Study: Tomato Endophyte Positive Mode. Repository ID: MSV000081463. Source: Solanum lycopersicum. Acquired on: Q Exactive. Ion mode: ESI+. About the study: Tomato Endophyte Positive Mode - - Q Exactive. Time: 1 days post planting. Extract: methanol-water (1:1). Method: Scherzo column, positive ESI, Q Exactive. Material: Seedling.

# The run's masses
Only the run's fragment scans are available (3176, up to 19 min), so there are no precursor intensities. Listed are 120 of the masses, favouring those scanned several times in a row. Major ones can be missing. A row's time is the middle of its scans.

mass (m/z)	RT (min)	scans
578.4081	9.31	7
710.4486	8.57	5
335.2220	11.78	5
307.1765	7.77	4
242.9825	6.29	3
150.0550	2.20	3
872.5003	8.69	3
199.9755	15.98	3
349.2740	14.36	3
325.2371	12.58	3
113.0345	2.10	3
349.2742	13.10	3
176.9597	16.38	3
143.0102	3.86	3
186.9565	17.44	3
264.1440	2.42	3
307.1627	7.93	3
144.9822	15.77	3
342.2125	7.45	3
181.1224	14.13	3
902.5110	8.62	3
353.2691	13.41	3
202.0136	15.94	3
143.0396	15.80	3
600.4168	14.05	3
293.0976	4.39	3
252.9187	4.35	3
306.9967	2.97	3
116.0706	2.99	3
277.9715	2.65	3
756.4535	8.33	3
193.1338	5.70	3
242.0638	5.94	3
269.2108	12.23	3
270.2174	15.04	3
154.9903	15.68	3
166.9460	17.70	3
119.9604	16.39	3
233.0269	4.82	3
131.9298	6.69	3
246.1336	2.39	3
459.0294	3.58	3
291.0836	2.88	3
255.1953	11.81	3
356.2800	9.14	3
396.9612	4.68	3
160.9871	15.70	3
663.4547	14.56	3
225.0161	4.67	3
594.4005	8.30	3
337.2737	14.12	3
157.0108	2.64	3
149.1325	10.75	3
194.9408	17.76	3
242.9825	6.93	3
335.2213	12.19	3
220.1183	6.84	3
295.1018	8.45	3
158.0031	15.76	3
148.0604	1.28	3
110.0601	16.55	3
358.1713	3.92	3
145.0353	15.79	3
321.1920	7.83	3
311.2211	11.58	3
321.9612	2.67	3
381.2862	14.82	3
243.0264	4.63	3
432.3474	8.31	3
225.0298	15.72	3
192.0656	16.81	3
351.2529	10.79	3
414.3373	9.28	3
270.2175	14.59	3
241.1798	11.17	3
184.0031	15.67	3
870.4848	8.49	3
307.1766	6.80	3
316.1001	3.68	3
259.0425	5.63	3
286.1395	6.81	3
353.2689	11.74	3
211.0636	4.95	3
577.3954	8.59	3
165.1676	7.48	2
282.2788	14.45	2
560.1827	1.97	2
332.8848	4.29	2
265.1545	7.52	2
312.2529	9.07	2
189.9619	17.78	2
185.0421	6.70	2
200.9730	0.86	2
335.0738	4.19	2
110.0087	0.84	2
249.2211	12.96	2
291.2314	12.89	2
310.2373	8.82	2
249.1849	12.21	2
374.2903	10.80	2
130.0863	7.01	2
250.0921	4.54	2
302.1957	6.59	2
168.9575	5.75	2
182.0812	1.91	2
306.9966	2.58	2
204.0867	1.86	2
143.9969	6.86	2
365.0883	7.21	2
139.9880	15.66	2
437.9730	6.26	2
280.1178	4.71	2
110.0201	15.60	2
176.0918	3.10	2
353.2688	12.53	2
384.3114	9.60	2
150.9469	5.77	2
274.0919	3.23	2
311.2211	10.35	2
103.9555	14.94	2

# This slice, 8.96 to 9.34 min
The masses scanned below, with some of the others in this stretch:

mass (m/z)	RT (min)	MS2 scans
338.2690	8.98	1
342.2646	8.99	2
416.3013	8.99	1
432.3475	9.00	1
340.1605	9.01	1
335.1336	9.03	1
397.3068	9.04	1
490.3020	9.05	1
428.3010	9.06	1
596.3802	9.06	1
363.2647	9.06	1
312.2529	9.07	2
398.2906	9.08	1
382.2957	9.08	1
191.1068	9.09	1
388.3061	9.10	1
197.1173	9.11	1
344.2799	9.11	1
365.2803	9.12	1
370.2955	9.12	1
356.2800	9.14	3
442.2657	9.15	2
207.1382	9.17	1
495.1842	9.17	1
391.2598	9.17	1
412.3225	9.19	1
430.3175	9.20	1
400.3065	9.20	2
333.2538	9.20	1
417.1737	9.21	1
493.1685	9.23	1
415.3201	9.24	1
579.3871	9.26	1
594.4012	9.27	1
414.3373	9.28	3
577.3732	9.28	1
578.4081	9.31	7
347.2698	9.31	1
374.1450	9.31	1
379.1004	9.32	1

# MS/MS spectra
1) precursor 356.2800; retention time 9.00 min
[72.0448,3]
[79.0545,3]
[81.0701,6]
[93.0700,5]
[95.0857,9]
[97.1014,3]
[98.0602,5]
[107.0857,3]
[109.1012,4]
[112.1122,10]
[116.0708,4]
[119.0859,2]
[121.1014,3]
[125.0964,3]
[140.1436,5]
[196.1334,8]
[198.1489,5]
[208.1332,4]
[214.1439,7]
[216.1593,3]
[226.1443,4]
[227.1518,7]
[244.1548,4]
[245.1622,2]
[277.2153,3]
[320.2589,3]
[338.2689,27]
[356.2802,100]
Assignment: C20H38NO4+; most likely C20H37NO4 as [M+H]+. No structure assigned.
Assigned peaks:
356.2802 C20H38NO4+ (precursor)
338.2689 C20H36NO3+
320.2589 C20H34NO2+
277.2153 C18H29O2+
244.1548 C12H22NO4+
226.1443 C12H20NO3+
216.1593 C11H22NO3+
214.1439 C11H20NO3+
198.1489 C11H20NO2+
196.1334 C11H18NO2+
140.1436 C9H18N+
125.0964 C8H13O+
121.1014 C9H13+
119.0859 C9H11+
116.0708 C5H10NO2+
112.1122 C7H14N+
109.1012 C8H13+
107.0857 C8H11+
98.0602 C5H8NO+
97.1014 C7H13+
95.0857 C7H11+
93.0700 C7H9+
81.0701 C6H9+
79.0545 C6H7+
72.0448 C3H6NO+

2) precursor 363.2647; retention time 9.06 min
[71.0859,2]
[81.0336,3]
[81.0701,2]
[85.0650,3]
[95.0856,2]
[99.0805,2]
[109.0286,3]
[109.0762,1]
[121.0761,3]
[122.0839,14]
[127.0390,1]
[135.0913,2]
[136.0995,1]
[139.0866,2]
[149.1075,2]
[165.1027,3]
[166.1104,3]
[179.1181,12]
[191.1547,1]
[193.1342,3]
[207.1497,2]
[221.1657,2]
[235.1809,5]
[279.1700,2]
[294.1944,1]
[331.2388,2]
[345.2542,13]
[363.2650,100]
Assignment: Tentative composition C21H35N2O3+.
Assigned peaks:
363.2650 C21H35N2O3+ (precursor)
345.2542 C21H33N2O2+
331.2388 C20H31N2O2+
279.1700 C15H23N2O3+
235.1809 C14H23N2O+
221.1657 C13H21N2O+
207.1497 C12H19N2O+
193.1342 C11H17N2O+
191.1547 C12H19N2+
179.1181 C10H15N2O+
166.1104 C9H14N2O+•
165.1027 C9H13N2O+
149.1075 C9H13N2+
139.0866 C7H11N2O+
135.0913 C8H11N2+
127.0390 C6H7O3+
122.0839 C7H10N2+•
121.0761 C7H9N2+
109.0762 C6H9N2+
109.0286 C6H5O2+
99.0805 C6H11O+
95.0856 C7H11+
85.0650 C5H9O+
81.0701 C6H9+
81.0336 C5H5O+
71.0859 C5H11+

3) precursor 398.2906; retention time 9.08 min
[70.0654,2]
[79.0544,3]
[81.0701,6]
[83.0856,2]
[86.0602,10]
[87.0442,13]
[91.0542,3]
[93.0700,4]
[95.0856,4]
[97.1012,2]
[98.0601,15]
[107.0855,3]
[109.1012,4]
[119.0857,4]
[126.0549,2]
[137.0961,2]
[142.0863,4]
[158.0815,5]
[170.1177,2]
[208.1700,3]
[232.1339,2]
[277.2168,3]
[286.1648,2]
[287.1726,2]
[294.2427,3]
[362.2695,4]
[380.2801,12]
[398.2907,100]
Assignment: C22H40NO5+; most likely C22H39NO5 as [M+H]+. No structure assigned.
Assigned peaks:
398.2907 C22H40NO5+ (precursor)
380.2801 C22H38NO4+
362.2695 C22H36NO3+
294.2427 C18H32NO2+
286.1648 C14H24NO5+
277.2168 C18H29O2+
208.1700 C13H22NO+
170.1177 C9H16NO2+
158.0815 C7H12NO3+
142.0863 C7H12NO2+
137.0961 C9H13O+
126.0549 C6H8NO2+
119.0857 C9H11+
109.1012 C8H13+
107.0855 C8H11+
98.0601 C5H8NO+
97.1012 C7H13+
95.0856 C7H11+
93.0700 C7H9+
91.0542 C7H7+
87.0442 C4H7O2+
86.0602 C4H8NO+
83.0856 C6H11+
81.0701 C6H9+
79.0544 C6H7+
70.0654 C4H8N+

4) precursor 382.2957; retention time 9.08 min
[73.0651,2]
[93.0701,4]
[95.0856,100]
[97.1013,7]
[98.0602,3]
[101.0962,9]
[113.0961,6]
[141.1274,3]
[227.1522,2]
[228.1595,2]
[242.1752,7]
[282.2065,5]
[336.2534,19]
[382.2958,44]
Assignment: Composition C22H40NO4+; not identified further.
Assigned peaks:
382.2958 C22H40NO4+ (precursor)
336.2534 C20H34NO3+
282.2065 C16H28NO3+
242.1752 C13H24NO3+
113.0961 C7H13O+
101.0962 C6H13O+
97.1013 C7H13+
95.0856 C7H11+
93.0701 C7H9+

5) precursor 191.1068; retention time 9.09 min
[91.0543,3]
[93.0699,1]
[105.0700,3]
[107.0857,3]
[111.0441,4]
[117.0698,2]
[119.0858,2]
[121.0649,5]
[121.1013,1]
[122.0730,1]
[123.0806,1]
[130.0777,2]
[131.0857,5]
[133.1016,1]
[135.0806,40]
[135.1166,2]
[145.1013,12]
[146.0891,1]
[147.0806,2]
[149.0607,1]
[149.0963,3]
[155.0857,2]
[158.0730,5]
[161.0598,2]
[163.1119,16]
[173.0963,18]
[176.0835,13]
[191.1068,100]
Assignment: C12H15O2+; most likely C12H14O2 as [M+H]+. No structure assigned.
Assigned peaks:
191.1068 C12H15O2+ (precursor)
176.0835 C11H12O2+•
173.0963 C12H13O+
163.1119 C11H15O+
161.0598 C10H9O2+
158.0730 C11H10O+•
155.0857 C12H11+
149.0963 C10H13O+
147.0806 C10H11O+
145.1013 C11H13+
135.1166 C10H15+
135.0806 C9H11O+
131.0857 C10H11+
121.0649 C8H9O+
119.0858 C9H11+
117.0698 C9H9+
111.0441 C6H7O2+
107.0857 C8H11+
105.0700 C8H9+
91.0543 C7H7+

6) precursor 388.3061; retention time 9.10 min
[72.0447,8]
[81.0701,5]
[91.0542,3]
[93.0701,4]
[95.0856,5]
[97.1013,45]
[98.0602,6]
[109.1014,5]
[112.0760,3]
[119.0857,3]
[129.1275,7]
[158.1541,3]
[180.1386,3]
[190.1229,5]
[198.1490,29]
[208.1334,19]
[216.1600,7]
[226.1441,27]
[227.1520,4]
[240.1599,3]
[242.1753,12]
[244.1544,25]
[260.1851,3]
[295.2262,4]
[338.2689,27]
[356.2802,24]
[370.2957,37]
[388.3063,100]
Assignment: C21H42NO5+; most likely C21H41NO5 as [M+H]+. No structure assigned.
Assigned peaks:
388.3063 C21H42NO5+ (precursor)
370.2957 C21H40NO4+
356.2802 C20H38NO4+
338.2689 C20H36NO3+
295.2262 C18H31O3+
260.1851 C13H26NO4+
244.1544 C12H22NO4+
242.1753 C13H24NO3+
216.1600 C11H22NO3+
208.1334 C12H18NO2+
198.1490 C11H20NO2+
190.1229 C12H16NO+
180.1386 C11H18NO+
158.1541 C9H20NO+
129.1275 C8H17O+
119.0857 C9H11+
112.0760 C6H10NO+
109.1014 C8H13+
98.0602 C5H8NO+
97.1013 C7H13+
95.0856 C7H11+
93.0701 C7H9+
91.0542 C7H7+
81.0701 C6H9+
72.0447 C3H6NO+

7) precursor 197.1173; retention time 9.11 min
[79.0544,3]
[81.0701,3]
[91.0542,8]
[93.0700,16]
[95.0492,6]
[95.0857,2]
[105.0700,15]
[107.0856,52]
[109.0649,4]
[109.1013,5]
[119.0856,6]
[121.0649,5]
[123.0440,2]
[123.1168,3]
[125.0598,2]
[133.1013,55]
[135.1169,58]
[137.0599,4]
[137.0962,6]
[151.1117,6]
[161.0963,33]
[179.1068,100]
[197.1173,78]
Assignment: Neutral formula C11H16O3 ([M+H]+); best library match Loliolide, SMILES CC1(C)CC(O)CC2(C)OC(=O)C=C12. Class: Organoheterocyclic compounds > Benzofurans.
Assigned peaks:
197.1173 C11H17O3+ (precursor)
179.1068 C11H15O2+
161.0963 C11H13O+
151.1117 C10H15O+
137.0962 C9H13O+
137.0599 C8H9O2+
135.1169 C10H15+
133.1013 C10H13+
123.1168 C9H15+
123.0440 C7H7O2+
121.0649 C8H9O+
119.0856 C9H11+
109.1013 C8H13+
109.0649 C7H9O+
107.0856 C8H11+
105.0700 C8H9+
95.0857 C7H11+
95.0492 C6H7O+
93.0700 C7H9+
91.0542 C7H7+
81.0701 C6H9+
79.0544 C6H7+

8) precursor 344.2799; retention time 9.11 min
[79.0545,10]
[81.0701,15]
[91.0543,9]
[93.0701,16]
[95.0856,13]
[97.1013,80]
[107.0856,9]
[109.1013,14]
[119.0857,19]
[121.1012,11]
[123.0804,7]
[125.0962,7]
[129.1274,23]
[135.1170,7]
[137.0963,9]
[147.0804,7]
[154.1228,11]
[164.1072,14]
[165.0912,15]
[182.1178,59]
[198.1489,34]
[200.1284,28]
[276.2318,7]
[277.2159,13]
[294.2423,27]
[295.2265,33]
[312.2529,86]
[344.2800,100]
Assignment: Composition C19H38NO4+; not identified further. Class: Fatty Acyls.
Assigned peaks:
344.2800 C19H38NO4+ (precursor)
312.2529 C18H34NO3+
295.2265 C18H31O3+
294.2423 C18H32NO2+
277.2159 C18H29O2+
276.2318 C18H30NO+
200.1284 C10H18NO3+
198.1489 C11H20NO2+
182.1178 C10H16NO2+
165.0912 C10H13O2+
164.1072 C10H14NO+
154.1228 C9H16NO+
147.0804 C10H11O+
137.0963 C9H13O+
135.1170 C10H15+
129.1274 C8H17O+
125.0962 C8H13O+
123.0804 C8H11O+
121.1012 C9H13+
119.0857 C9H11+
109.1013 C8H13+
107.0856 C8H11+
97.1013 C7H13+
95.0856 C7H11+
93.0701 C7H9+
91.0543 C7H7+
81.0701 C6H9+
79.0545 C6H7+

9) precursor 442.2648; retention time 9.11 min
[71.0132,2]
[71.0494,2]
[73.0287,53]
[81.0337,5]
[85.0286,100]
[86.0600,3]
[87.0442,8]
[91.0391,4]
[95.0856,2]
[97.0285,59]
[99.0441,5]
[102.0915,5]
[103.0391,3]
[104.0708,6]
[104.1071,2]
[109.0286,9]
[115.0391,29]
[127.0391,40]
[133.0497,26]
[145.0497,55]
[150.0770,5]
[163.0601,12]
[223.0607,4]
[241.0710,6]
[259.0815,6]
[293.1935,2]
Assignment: Composition C19H40NO10+; not identified further. Class: Fatty Acyls.
Assigned peaks:
241.0710 C11H13O6+
223.0607 C11H11O5+
163.0601 C6H11O5+
150.0770 C5H12NO4+
145.0497 C6H9O4+
133.0497 C5H9O4+
127.0391 C6H7O3+
115.0391 C5H7O3+
109.0286 C6H5O2+
99.0441 C5H7O2+
97.0285 C5H5O2+
91.0391 C3H7O3+
87.0442 C4H7O2+
85.0286 C4H5O2+
81.0337 C5H5O+
73.0287 C3H5O2+

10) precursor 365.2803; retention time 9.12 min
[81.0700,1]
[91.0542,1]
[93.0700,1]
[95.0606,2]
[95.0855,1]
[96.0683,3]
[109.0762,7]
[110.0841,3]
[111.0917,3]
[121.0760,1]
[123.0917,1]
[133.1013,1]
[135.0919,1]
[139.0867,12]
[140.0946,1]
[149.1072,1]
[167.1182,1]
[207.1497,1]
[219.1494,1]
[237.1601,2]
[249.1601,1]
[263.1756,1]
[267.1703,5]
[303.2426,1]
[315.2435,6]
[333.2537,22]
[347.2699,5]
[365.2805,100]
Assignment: Composition C21H37N2O3+; not identified further.
Assigned peaks:
365.2805 C21H37N2O3+ (precursor)
347.2699 C21H35N2O2+
333.2537 C20H33N2O2+
315.2435 C20H31N2O+
303.2426 C19H31N2O+
267.1703 C14H23N2O3+
263.1756 C15H23N2O2+
249.1601 C14H21N2O2+
237.1601 C13H21N2O2+
207.1497 C12H19N2O+
139.0867 C7H11N2O+
121.0760 C7H9N2+
111.0917 C6H11N2+
109.0762 C6H9N2+
95.0606 C5H7N2+
81.0700 C6H9+

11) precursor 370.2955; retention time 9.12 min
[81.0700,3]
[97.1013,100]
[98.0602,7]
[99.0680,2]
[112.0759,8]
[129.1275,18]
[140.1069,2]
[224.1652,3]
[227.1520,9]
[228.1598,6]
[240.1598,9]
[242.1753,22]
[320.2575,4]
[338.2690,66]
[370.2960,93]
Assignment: Comes out with scan 6, and the two masses fit one molecule, C21H41NO5, as [M+H]+ there and [M+H-H2O]+ here. That would make the ion C21H40NO4+.
Assigned peaks:
370.2960 C21H40NO4+ (precursor)
338.2690 C20H36NO3+
242.1753 C13H24NO3+
240.1598 C13H22NO3+
228.1598 C12H22NO3+
129.1275 C8H17O+
112.0759 C6H10NO+
98.0602 C5H8NO+
97.1013 C7H13+

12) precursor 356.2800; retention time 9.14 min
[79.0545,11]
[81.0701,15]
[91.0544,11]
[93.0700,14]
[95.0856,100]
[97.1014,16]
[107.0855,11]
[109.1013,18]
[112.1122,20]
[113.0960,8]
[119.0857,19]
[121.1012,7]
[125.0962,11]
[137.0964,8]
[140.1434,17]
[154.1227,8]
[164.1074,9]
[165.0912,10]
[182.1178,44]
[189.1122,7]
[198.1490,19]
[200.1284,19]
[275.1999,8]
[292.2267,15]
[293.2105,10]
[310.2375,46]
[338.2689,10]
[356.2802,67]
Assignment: Composition C20H38NO4+; not identified further.
Assigned peaks:
356.2802 C20H38NO4+ (precursor)
338.2689 C20H36NO3+
310.2375 C18H32NO3+
293.2105 C18H29O3+
292.2267 C18H30NO2+
275.1999 C18H27O2+
200.1284 C10H18NO3+
198.1490 C11H20NO2+
189.1122 C9H17O4+
182.1178 C10H16NO2+
165.0912 C10H13O2+
164.1074 C10H14NO+
154.1227 C9H16NO+
140.1434 C9H18N+
137.0964 C9H13O+
125.0962 C8H13O+
121.1012 C9H13+
119.0857 C9H11+
113.0960 C7H13O+
112.1122 C7H14N+
109.1013 C8H13+
107.0855 C8H11+
97.1014 C7H13+
95.0856 C7H11+
93.0700 C7H9+
91.0544 C7H7+
81.0701 C6H9+
79.0545 C6H7+

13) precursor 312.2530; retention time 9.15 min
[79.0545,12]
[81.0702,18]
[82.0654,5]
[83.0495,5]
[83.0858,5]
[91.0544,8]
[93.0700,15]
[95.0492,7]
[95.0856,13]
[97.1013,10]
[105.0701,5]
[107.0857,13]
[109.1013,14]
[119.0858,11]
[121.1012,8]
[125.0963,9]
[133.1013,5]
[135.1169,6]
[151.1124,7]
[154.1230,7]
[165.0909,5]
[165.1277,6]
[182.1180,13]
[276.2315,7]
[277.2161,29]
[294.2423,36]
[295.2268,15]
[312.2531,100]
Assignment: Composition C18H34NO3+; not identified further.
Assigned peaks:
312.2531 C18H34NO3+ (precursor)
295.2268 C18H31O3+
294.2423 C18H32NO2+
277.2161 C18H29O2+
276.2315 C18H30NO+
182.1180 C10H16NO2+
165.1277 C11H17O+
165.0909 C10H13O2+
154.1230 C9H16NO+
151.1124 C10H15O+
135.1169 C10H15+
133.1013 C10H13+
125.0963 C8H13O+
121.1012 C9H13+
119.0858 C9H11+
109.1013 C8H13+
107.0857 C8H11+
105.0701 C8H9+
97.1013 C7H13+
95.0856 C7H11+
95.0492 C6H7O+
93.0700 C7H9+
91.0544 C7H7+
83.0858 C6H11+
83.0495 C5H7O+
82.0654 C5H8N+
81.0702 C6H9+
79.0545 C6H7+

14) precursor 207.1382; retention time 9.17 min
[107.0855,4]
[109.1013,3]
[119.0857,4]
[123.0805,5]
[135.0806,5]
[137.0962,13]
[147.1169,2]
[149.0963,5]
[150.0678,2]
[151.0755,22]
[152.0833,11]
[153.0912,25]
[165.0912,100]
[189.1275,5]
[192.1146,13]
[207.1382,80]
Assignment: C13H19O2+; most likely C13H18O2 as [M+H]+. No structure assigned.
Structure candidates for C13H18O2 [M+H]+, most likely first:
2,2,4,6,7-pentamethyl-3H-1-benzofuran-5-ol, Cc1c(C)c2c(c(C)c1O)CC(C)(C)O2: 8%
2,5,7,8-tetramethyl-3,4-dihydro-2H-chromen-6-ol, Cc1c(C)c2c(c(C)c1O)CCC(C)O2: 4%
none of these: 88%
Assigned peaks:
207.1382 C13H19O2+ (precursor)
192.1146 C12H16O2+•
189.1275 C13H17O+
165.0912 C10H13O2+
153.0912 C9H13O2+
152.0833 C9H12O2+•
151.0755 C9H11O2+
149.0963 C10H13O+
137.0962 C9H13O+
135.0806 C9H11O+
123.0805 C8H11O+

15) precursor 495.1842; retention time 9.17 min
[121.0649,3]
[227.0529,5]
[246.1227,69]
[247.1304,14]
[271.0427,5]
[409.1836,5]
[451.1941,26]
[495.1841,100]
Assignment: C22H32NaO11+; most likely C22H32O11 as [M+Na]+. No structure assigned.
Assigned peaks:
495.1841 C22H32NaO11+ (precursor)
451.1941 C21H32NaO9+
409.1836 C19H30NaO8+
271.0427 C9H12NaO8+
247.1304 C13H20NaO3+
246.1227 C13H19NaO3+•
227.0529 C8H12NaO6+

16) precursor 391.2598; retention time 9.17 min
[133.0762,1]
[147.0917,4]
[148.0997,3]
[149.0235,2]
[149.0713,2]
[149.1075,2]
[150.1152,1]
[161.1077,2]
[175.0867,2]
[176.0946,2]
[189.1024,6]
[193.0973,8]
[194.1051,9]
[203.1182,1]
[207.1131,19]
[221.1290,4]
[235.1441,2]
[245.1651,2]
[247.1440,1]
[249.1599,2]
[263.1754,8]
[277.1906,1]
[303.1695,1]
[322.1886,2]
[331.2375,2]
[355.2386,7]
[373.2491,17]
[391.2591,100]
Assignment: Tentative composition C22H35N2O4+.
Assigned peaks:
391.2591 C22H35N2O4+ (precursor)
373.2491 C22H33N2O3+
355.2386 C22H31N2O2+
331.2375 C20H31N2O2+
322.1886 C17H26N2O4+•
303.1695 C17H23N2O3+
277.1906 C16H25N2O2+
263.1754 C15H23N2O2+
249.1599 C14H21N2O2+
247.1440 C14H19N2O2+
245.1651 C15H21N2O+
235.1441 C13H19N2O2+
221.1290 C12H17N2O2+
207.1131 C11H15N2O2+
203.1182 C12H15N2O+
194.1051 C10H14N2O2+•
193.0973 C10H13N2O2+
189.1024 C11H13N2O+
176.0946 C10H12N2O+•
175.0867 C10H11N2O+
161.1077 C10H13N2+
149.1075 C9H13N2+
149.0713 C8H9N2O+
149.0235 C8H5O3+
148.0997 C9H12N2+•
147.0917 C9H11N2+
133.0762 C8H9N2+

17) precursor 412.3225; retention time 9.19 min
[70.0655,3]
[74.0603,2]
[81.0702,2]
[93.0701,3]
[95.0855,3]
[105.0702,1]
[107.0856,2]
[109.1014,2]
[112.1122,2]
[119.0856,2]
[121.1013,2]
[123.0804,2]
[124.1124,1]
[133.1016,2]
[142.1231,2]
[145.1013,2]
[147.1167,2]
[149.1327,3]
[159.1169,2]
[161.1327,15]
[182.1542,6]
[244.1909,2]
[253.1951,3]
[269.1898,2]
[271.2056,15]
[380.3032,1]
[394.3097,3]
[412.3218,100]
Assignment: Composition C27H42NO2+; not identified further. Class: Steroids and steroid derivatives.
Assigned peaks:
412.3218 C27H42NO2+ (precursor)
394.3097 C27H40NO+
271.2056 C19H27O+
269.1898 C19H25O+
253.1951 C19H25+
182.1542 C11H20NO+
161.1327 C12H17+
159.1169 C12H15+
149.1327 C11H17+
147.1167 C11H15+
145.1013 C11H13+
142.1231 C8H16NO+
133.1016 C10H13+
124.1124 C8H14N+
123.0804 C8H11O+
121.1013 C9H13+
119.0856 C9H11+
112.1122 C7H14N+
109.1014 C8H13+
107.0856 C8H11+
105.0702 C8H9+
95.0855 C7H11+
93.0701 C7H9+
81.0702 C6H9+
74.0603 C3H8NO+
70.0655 C4H8N+

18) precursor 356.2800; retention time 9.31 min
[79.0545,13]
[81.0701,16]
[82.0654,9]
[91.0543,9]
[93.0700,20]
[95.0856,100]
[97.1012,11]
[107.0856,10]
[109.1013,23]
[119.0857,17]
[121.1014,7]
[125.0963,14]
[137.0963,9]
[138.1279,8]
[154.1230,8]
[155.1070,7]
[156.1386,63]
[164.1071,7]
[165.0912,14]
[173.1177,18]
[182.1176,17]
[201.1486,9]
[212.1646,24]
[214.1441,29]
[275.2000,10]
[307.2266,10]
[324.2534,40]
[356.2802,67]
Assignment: Composition C20H38NO4+; not identified further.
Assigned peaks:
356.2802 C20H38NO4+ (precursor)
324.2534 C19H34NO3+
307.2266 C19H31O3+
275.2000 C18H27O2+
214.1441 C11H20NO3+
212.1646 C12H22NO2+
201.1486 C11H21O3+
182.1176 C10H16NO2+
173.1177 C9H17O3+
165.0912 C10H13O2+
164.1071 C10H14NO+
156.1386 C9H18NO+
155.1070 C9H15O2+
154.1230 C9H16NO+
138.1279 C9H16N+
137.0963 C9H13O+
125.0963 C8H13O+
121.1014 C9H13+
119.0857 C9H11+
109.1013 C8H13+
107.0856 C8H11+
97.1012 C7H13+
95.0856 C7H11+
93.0700 C7H9+
91.0543 C7H7+
82.0654 C5H8N+
81.0701 C6H9+
79.0545 C6H7+

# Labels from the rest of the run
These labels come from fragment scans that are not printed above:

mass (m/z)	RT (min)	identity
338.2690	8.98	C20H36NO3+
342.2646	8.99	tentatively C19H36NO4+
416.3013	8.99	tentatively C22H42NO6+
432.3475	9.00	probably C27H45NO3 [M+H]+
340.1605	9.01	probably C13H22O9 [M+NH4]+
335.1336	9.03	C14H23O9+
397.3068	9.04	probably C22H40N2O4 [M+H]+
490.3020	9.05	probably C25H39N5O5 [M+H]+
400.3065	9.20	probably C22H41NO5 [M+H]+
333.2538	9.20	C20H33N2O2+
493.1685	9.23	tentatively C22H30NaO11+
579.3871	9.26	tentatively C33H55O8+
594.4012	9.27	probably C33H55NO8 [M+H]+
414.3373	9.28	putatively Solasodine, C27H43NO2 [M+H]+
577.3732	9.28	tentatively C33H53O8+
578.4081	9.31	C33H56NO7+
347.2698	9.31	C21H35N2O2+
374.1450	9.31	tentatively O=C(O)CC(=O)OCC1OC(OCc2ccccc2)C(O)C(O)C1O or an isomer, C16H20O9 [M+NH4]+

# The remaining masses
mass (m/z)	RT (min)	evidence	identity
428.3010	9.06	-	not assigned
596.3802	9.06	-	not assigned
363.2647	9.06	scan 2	tentatively C21H35N2O3+
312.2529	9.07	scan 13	C18H34NO3+
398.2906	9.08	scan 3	probably C22H39NO5 [M+H]+
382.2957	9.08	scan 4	C22H40NO4+
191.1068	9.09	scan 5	probably C12H14O2 [M+H]+
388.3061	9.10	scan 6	probably C21H41NO5 [M+H]+
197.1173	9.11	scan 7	putatively Loliolide, C11H16O3 [M+H]+
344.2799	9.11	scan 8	C19H38NO4+
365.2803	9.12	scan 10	C21H37N2O3+
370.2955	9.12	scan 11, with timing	probably [M+H-H2O]+ of the molecule that gives 388.3061 (C21H41NO5)
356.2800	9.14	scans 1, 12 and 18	probably C20H37NO4 [M+H]+
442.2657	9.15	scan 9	C19H40NO10+
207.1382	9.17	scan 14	probably C13H18O2 [M+H]+
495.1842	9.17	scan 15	probably C22H32O11 [M+Na]+
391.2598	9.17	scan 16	tentatively C22H35N2O4+
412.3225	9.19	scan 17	C27H42NO2+
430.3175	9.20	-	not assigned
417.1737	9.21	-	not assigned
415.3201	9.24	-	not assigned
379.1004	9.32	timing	probably [M+Na]+ of the molecule that gives 374.1450 (tentatively O=C(O)CC(=O)OCC1OC(OCc2ccccc2)C(O)C(O)C1O or an isomer)

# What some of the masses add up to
- At 9.10 min, 2 masses probably come from one molecule, C21H41NO5: 388.3061 [M+H]+ and 370.2955 [M+H-H2O]+.
- At 9.31 min, 2 masses probably come from one molecule, tentatively O=C(O)CC(=O)OCC1OC(OCc2ccccc2)C(O)C(O)C1O or an isomer (C16H20O9): 374.1450 [M+NH4]+ and 379.1004 [M+Na]+.